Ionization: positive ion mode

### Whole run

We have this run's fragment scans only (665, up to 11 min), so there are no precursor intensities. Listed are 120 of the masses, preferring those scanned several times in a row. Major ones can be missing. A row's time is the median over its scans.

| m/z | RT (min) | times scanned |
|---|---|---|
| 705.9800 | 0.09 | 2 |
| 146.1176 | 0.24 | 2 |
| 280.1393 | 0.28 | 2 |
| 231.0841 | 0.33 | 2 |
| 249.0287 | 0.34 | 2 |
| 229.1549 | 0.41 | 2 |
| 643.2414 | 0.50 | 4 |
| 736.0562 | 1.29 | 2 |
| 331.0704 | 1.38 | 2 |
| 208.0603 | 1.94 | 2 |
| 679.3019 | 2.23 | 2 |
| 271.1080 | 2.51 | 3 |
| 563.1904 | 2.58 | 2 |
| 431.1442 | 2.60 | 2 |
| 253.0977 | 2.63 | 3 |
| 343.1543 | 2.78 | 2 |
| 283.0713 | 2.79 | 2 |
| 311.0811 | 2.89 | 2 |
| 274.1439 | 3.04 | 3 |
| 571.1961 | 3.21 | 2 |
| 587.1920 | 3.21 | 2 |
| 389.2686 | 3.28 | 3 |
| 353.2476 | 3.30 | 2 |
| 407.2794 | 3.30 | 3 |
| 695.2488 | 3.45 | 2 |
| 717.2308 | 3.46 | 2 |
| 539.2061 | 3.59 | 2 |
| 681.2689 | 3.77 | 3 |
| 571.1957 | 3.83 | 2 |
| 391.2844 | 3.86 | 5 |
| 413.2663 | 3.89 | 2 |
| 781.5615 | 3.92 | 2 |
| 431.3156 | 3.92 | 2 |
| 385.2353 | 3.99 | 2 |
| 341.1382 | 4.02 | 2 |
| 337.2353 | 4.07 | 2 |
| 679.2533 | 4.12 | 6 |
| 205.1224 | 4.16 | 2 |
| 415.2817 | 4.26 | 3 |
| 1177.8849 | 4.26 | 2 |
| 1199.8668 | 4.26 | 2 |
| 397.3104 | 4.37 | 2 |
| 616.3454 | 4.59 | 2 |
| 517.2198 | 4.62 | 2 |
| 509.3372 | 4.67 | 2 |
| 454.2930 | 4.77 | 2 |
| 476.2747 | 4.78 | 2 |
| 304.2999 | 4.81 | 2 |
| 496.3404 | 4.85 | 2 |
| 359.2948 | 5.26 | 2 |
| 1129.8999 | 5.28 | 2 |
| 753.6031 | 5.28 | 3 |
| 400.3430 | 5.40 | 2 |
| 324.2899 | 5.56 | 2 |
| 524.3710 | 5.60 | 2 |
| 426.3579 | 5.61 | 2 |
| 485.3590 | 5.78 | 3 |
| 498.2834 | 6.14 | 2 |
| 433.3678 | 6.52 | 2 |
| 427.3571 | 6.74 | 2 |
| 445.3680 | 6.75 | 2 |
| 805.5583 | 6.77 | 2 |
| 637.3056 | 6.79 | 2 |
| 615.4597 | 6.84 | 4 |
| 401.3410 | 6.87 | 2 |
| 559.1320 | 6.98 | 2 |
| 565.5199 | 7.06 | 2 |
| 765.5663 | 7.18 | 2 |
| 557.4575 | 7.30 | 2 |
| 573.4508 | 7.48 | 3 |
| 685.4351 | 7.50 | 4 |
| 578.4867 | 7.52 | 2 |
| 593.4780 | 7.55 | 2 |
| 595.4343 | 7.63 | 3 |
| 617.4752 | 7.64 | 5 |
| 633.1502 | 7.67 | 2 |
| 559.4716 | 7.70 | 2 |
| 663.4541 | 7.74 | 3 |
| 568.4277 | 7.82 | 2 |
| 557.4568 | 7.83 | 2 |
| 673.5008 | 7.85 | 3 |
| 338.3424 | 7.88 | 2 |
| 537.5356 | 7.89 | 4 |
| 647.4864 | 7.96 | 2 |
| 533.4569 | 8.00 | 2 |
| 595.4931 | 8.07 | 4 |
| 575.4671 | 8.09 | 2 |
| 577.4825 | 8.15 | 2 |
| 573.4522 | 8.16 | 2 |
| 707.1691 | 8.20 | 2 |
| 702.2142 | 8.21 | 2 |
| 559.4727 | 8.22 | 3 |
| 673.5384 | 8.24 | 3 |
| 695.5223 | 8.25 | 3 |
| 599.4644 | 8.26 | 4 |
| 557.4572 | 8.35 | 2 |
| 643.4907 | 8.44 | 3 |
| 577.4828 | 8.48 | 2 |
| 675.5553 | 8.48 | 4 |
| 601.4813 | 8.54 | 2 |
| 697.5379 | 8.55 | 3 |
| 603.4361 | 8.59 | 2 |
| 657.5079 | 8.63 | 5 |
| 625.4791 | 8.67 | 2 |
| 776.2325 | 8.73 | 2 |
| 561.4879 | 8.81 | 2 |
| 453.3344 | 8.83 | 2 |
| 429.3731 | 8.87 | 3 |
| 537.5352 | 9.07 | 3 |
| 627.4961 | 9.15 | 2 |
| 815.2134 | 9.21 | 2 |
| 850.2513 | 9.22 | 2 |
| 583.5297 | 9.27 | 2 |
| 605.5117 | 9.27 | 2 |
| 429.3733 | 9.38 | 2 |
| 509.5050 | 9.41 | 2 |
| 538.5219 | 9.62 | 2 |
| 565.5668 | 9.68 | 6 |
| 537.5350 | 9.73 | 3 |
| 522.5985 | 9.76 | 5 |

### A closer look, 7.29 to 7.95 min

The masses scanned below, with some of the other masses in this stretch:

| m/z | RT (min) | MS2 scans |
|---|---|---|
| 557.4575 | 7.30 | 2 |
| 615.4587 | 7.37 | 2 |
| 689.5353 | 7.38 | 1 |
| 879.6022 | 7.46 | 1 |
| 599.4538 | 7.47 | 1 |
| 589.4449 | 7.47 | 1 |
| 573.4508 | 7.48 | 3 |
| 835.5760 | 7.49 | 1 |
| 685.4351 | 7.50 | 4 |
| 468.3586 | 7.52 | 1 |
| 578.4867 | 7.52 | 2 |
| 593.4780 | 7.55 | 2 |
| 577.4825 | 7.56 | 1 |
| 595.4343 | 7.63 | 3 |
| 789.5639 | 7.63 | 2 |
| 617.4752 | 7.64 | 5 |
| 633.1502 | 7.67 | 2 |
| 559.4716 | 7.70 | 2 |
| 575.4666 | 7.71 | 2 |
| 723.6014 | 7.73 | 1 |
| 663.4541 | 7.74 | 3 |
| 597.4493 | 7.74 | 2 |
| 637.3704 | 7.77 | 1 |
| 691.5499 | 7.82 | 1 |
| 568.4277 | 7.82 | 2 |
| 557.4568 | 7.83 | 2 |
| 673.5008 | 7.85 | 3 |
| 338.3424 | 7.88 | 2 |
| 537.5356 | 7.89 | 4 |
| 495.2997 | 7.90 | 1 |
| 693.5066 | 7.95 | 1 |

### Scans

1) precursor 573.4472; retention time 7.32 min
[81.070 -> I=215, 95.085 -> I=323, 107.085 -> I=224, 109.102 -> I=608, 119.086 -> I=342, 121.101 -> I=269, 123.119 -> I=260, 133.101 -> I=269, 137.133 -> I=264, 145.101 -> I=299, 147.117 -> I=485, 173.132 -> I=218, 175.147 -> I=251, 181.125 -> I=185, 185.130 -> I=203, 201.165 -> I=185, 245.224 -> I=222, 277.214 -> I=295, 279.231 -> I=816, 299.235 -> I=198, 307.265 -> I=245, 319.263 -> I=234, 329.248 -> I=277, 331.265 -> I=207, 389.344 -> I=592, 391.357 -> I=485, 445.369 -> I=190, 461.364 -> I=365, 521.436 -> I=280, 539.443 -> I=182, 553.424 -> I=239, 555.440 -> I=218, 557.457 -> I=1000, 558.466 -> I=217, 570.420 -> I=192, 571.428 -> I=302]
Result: Small ions: 173.132 C13H17+, 147.117 C11H15+, 145.101 C11H13+, 137.133 C10H17+, 133.101 C10H13+, 121.101 C9H13+, 119.086 C9H11+, 107.085 C8H11+, 95.085 C7H11+, 81.070 C6H9+.

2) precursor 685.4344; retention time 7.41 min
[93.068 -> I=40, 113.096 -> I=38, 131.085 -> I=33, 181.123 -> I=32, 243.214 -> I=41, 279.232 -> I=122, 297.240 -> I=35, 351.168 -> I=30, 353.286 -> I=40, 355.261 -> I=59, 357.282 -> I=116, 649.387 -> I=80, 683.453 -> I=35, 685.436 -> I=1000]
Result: The ion is C42H63NaO4P+. This ion alone may not settle the call.

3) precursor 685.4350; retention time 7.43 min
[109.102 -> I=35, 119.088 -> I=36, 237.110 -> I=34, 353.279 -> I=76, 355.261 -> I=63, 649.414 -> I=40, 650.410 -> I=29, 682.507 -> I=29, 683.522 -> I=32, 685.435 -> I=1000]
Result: Ion formula probably C42H63NaO4P+. This ion alone may not settle the call.

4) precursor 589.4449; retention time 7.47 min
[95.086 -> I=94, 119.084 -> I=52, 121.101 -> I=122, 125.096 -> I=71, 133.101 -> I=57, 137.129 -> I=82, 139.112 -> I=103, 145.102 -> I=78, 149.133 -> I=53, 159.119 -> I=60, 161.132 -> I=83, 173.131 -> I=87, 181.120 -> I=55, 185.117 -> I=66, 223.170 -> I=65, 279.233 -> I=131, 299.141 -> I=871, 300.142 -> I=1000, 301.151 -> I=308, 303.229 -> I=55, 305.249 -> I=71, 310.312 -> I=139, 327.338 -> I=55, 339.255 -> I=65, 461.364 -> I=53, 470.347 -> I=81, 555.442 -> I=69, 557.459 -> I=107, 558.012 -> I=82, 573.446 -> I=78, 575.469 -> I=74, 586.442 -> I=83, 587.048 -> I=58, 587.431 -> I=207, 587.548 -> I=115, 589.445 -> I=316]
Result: Small ions: 161.132 C12H17+, 149.133 C11H17+, 139.112 C9H15O+, 133.101 C10H13+, 121.101 C9H13+, 95.086 C7H11+.

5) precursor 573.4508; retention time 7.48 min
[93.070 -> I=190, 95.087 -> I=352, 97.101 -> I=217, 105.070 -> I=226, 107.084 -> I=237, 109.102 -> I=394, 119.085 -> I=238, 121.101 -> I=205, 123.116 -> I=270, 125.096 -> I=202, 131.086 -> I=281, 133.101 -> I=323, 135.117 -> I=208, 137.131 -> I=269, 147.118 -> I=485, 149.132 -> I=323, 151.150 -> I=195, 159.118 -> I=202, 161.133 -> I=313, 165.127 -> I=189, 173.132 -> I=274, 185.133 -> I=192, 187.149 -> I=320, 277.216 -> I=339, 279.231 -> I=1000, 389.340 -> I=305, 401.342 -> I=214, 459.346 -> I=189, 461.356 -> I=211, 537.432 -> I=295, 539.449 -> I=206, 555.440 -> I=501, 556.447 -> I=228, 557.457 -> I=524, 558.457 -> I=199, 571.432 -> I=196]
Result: Ion formula probably C36H61O5+. A better scan would help confirm this.
Fragment ions:
93.070: C7H9+
95.087: C7H11+
97.101: C7H13+
105.070: C8H9+
109.102: C8H13+
119.085: C9H11+
121.101: C9H13+
123.116: C9H15+
125.096: C8H13O+
131.086: C10H11+
133.101: C10H13+
135.117: C10H15+
149.132: C11H17+
159.118: C12H15+
161.133: C12H17+
165.127: C11H17O+
185.133: C14H17+
187.149: C14H19+
277.216: C18H29O2+
279.231: C18H31O2+
389.340: C26H45O2+
401.342: C27H45O2+
459.346: C29H47O4+
537.432: C36H57O3+
555.440: C36H59O4+

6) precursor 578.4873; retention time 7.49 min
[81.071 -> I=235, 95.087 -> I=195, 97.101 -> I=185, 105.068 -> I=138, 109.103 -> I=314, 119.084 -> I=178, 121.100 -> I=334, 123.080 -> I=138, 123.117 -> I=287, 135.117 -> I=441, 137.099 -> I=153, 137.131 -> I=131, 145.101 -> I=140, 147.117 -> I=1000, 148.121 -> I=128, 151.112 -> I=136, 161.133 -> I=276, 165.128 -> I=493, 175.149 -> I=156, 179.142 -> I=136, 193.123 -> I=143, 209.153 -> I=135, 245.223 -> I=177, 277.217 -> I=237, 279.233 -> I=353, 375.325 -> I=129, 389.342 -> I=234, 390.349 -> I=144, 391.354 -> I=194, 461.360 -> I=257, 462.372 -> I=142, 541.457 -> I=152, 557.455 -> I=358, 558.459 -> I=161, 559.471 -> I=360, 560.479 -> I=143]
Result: Small ions: 165.128 C11H17O+, 161.133 C12H17+, 151.112 C10H15O+, 147.117 C11H15+, 145.101 C11H13+, 135.117 C10H15+, 123.117 C9H15+, 123.080 C8H11O+, 97.101 C7H13+. Formula candidates: C34H64N3O4+, score 0.10.

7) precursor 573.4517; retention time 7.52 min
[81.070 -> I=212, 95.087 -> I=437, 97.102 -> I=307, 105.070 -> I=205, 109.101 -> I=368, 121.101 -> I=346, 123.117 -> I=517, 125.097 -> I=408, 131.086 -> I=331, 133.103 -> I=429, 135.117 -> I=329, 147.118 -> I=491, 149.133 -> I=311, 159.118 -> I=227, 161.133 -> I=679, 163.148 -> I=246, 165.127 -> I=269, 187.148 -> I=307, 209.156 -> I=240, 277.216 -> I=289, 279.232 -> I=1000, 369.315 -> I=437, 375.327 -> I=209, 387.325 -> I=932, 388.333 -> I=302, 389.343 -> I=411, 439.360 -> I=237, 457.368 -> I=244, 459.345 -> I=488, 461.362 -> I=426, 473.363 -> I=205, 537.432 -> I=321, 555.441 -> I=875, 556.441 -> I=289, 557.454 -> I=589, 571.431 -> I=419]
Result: Ion formula probably C36H61O5+.
Fragment ions:
81.070: C6H9+
95.087: C7H11+
97.102: C7H13+
105.070: C8H9+
109.101: C8H13+
121.101: C9H13+
123.117: C9H15+
125.097: C8H13O+
131.086: C10H11+
135.117: C10H15+
147.118: C11H15+
149.133: C11H17+
161.133: C12H17+
163.148: C12H19+
165.127: C11H17O+
187.148: C14H19+
277.216: C18H29O2+
279.232: C18H31O2+
369.315: C26H41O+
375.327: C25H43O2+
387.325: C26H43O2+
388.333: C26H44O2+•
389.343: C26H45O2+
457.368: C30H49O3+
461.362: C29H49O4+
473.363: C30H49O4+
537.432: C36H57O3+
555.441: C36H59O4+

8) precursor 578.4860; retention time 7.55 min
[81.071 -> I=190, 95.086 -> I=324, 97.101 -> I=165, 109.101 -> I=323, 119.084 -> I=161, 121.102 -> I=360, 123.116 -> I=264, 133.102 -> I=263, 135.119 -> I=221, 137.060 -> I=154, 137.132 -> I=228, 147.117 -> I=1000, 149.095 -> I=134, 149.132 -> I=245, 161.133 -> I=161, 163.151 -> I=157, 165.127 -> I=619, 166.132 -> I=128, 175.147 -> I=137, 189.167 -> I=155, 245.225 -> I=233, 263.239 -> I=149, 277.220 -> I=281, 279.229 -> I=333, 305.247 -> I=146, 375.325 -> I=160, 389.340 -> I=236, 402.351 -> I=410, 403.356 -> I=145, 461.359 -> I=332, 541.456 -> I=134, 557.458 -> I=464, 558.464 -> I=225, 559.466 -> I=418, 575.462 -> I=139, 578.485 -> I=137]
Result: Small ions: 165.127 C11H17O+, 161.133 C12H17+, 147.117 C11H15+, 137.060 C8H9O2+, 133.102 C10H13+, 109.101 C8H13+, 97.101 C7H13+.

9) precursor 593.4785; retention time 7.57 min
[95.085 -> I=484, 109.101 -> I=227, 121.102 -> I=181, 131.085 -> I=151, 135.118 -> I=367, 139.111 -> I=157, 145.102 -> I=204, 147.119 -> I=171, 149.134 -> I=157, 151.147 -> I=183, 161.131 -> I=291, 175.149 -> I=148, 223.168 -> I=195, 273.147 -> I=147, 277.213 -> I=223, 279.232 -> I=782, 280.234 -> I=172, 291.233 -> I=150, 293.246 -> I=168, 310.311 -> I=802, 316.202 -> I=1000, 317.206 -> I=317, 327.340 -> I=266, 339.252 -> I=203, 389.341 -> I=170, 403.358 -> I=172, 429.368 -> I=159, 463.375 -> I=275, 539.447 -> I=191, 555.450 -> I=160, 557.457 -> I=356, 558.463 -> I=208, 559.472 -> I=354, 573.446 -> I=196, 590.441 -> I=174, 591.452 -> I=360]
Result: Ion formula probably C36H65O6+. A better scan would help confirm this.

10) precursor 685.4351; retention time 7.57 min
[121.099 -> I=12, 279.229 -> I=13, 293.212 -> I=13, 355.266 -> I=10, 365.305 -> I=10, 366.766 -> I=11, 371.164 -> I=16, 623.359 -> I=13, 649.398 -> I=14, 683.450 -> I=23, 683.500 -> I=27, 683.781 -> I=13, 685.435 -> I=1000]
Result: The ion is C42H63NaO4P+. This ion alone may not settle the call.

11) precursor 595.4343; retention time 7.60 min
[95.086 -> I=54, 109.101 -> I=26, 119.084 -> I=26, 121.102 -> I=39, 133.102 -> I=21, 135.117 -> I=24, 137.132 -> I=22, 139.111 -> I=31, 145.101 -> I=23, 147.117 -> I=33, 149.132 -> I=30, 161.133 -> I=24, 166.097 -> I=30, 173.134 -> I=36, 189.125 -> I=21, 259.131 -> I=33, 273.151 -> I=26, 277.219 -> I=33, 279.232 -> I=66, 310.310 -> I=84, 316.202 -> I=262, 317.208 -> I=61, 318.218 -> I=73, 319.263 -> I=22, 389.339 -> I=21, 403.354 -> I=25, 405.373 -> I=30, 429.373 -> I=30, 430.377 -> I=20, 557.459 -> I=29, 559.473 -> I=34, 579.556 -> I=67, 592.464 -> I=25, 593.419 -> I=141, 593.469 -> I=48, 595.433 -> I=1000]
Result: Small ions: 166.097 C8H12N3O+, 147.117 C11H15+, 145.101 C11H13+, 137.132 C10H17+, 135.117 C10H15+, 133.102 C10H13+, 109.101 C8H13+, 95.086 C7H11+.

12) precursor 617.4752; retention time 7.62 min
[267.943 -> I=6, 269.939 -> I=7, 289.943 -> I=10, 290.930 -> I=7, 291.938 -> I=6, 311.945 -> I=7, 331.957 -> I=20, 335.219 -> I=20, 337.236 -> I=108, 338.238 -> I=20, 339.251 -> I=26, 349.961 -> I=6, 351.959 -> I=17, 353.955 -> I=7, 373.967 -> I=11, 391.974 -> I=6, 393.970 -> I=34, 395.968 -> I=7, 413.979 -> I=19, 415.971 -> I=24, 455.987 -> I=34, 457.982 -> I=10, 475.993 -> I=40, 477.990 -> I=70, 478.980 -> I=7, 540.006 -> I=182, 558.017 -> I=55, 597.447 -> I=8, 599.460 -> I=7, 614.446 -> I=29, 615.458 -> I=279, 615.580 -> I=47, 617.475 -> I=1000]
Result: Ion formula probably C36H66NaO6+. A better scan would help confirm this.

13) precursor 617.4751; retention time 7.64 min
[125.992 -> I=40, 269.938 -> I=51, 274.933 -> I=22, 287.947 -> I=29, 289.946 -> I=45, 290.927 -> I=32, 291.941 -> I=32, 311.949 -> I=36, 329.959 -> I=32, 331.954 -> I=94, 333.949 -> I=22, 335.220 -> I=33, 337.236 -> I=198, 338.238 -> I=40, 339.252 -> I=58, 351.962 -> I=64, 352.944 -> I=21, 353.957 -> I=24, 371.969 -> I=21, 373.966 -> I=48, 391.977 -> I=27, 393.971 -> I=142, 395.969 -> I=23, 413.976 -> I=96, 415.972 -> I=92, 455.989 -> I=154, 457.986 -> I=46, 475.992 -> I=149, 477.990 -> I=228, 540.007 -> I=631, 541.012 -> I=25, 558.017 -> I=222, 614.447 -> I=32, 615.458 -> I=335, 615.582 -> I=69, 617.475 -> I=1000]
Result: Ion formula probably C36H66NaO6+. A better scan would help confirm this.

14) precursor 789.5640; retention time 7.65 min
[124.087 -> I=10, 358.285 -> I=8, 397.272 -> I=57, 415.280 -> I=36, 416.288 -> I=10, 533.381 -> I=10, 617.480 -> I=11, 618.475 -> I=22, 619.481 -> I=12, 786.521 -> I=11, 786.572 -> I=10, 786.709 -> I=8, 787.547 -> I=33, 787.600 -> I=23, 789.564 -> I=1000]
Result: Ion formula probably C48H78NaO7+. A better scan would help confirm this.

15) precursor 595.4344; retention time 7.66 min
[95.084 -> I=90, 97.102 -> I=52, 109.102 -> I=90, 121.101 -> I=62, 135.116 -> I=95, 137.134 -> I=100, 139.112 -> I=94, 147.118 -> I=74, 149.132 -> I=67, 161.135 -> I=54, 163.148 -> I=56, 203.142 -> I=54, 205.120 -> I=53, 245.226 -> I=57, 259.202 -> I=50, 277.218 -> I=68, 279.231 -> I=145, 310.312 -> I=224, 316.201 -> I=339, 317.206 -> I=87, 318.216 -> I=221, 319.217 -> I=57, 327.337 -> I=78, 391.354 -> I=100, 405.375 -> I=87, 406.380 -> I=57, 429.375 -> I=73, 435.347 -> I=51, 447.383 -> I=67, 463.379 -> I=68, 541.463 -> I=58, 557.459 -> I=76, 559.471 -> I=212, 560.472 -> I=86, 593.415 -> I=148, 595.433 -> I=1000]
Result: Small ions: 163.148 C12H19+, 139.112 C9H15O+, 121.101 C9H13+.

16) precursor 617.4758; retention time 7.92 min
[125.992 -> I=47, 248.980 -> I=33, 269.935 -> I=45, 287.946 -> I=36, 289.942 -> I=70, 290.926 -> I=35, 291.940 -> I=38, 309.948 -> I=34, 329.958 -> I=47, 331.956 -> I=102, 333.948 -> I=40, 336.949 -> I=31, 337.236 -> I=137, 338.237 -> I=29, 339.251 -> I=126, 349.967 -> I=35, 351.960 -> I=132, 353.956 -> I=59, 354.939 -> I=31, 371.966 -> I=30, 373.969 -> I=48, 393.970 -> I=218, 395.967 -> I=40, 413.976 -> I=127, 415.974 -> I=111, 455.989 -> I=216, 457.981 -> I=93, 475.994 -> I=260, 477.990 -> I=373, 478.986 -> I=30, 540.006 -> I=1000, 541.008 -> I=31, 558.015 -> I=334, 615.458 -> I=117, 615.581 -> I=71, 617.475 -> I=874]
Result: Ion formula probably C36H66NaO6+. This ion alone may not settle the call. Some main peaks are unassigned, so the spectrum may be mixed.

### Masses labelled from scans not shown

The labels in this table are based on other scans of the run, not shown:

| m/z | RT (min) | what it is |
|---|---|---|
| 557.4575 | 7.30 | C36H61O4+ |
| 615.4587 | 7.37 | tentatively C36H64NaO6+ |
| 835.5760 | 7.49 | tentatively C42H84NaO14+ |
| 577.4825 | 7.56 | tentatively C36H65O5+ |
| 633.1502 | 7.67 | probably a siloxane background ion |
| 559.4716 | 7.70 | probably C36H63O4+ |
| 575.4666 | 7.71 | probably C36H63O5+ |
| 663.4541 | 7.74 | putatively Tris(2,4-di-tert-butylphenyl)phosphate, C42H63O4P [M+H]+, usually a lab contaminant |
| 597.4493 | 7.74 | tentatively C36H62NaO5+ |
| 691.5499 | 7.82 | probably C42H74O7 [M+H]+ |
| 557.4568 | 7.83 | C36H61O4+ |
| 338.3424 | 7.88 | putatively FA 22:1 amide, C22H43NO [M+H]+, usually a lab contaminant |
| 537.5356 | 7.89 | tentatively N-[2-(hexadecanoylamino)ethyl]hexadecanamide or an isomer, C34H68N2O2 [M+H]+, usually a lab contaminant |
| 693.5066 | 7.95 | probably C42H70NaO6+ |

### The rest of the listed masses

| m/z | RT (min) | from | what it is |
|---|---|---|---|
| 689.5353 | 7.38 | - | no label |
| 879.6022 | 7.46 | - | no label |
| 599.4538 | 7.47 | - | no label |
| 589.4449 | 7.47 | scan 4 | no label |
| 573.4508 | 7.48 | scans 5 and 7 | tentatively C36H61O5+ |
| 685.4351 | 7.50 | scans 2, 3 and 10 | probably C42H63NaO4P+ |
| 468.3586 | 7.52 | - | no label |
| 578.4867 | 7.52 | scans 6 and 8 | no label |
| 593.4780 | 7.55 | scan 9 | tentatively C36H65O6+ |
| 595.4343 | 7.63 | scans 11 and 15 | no label |
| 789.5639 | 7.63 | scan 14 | tentatively C48H78NaO7+ |
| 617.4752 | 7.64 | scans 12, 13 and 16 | tentatively C36H66NaO6+ |
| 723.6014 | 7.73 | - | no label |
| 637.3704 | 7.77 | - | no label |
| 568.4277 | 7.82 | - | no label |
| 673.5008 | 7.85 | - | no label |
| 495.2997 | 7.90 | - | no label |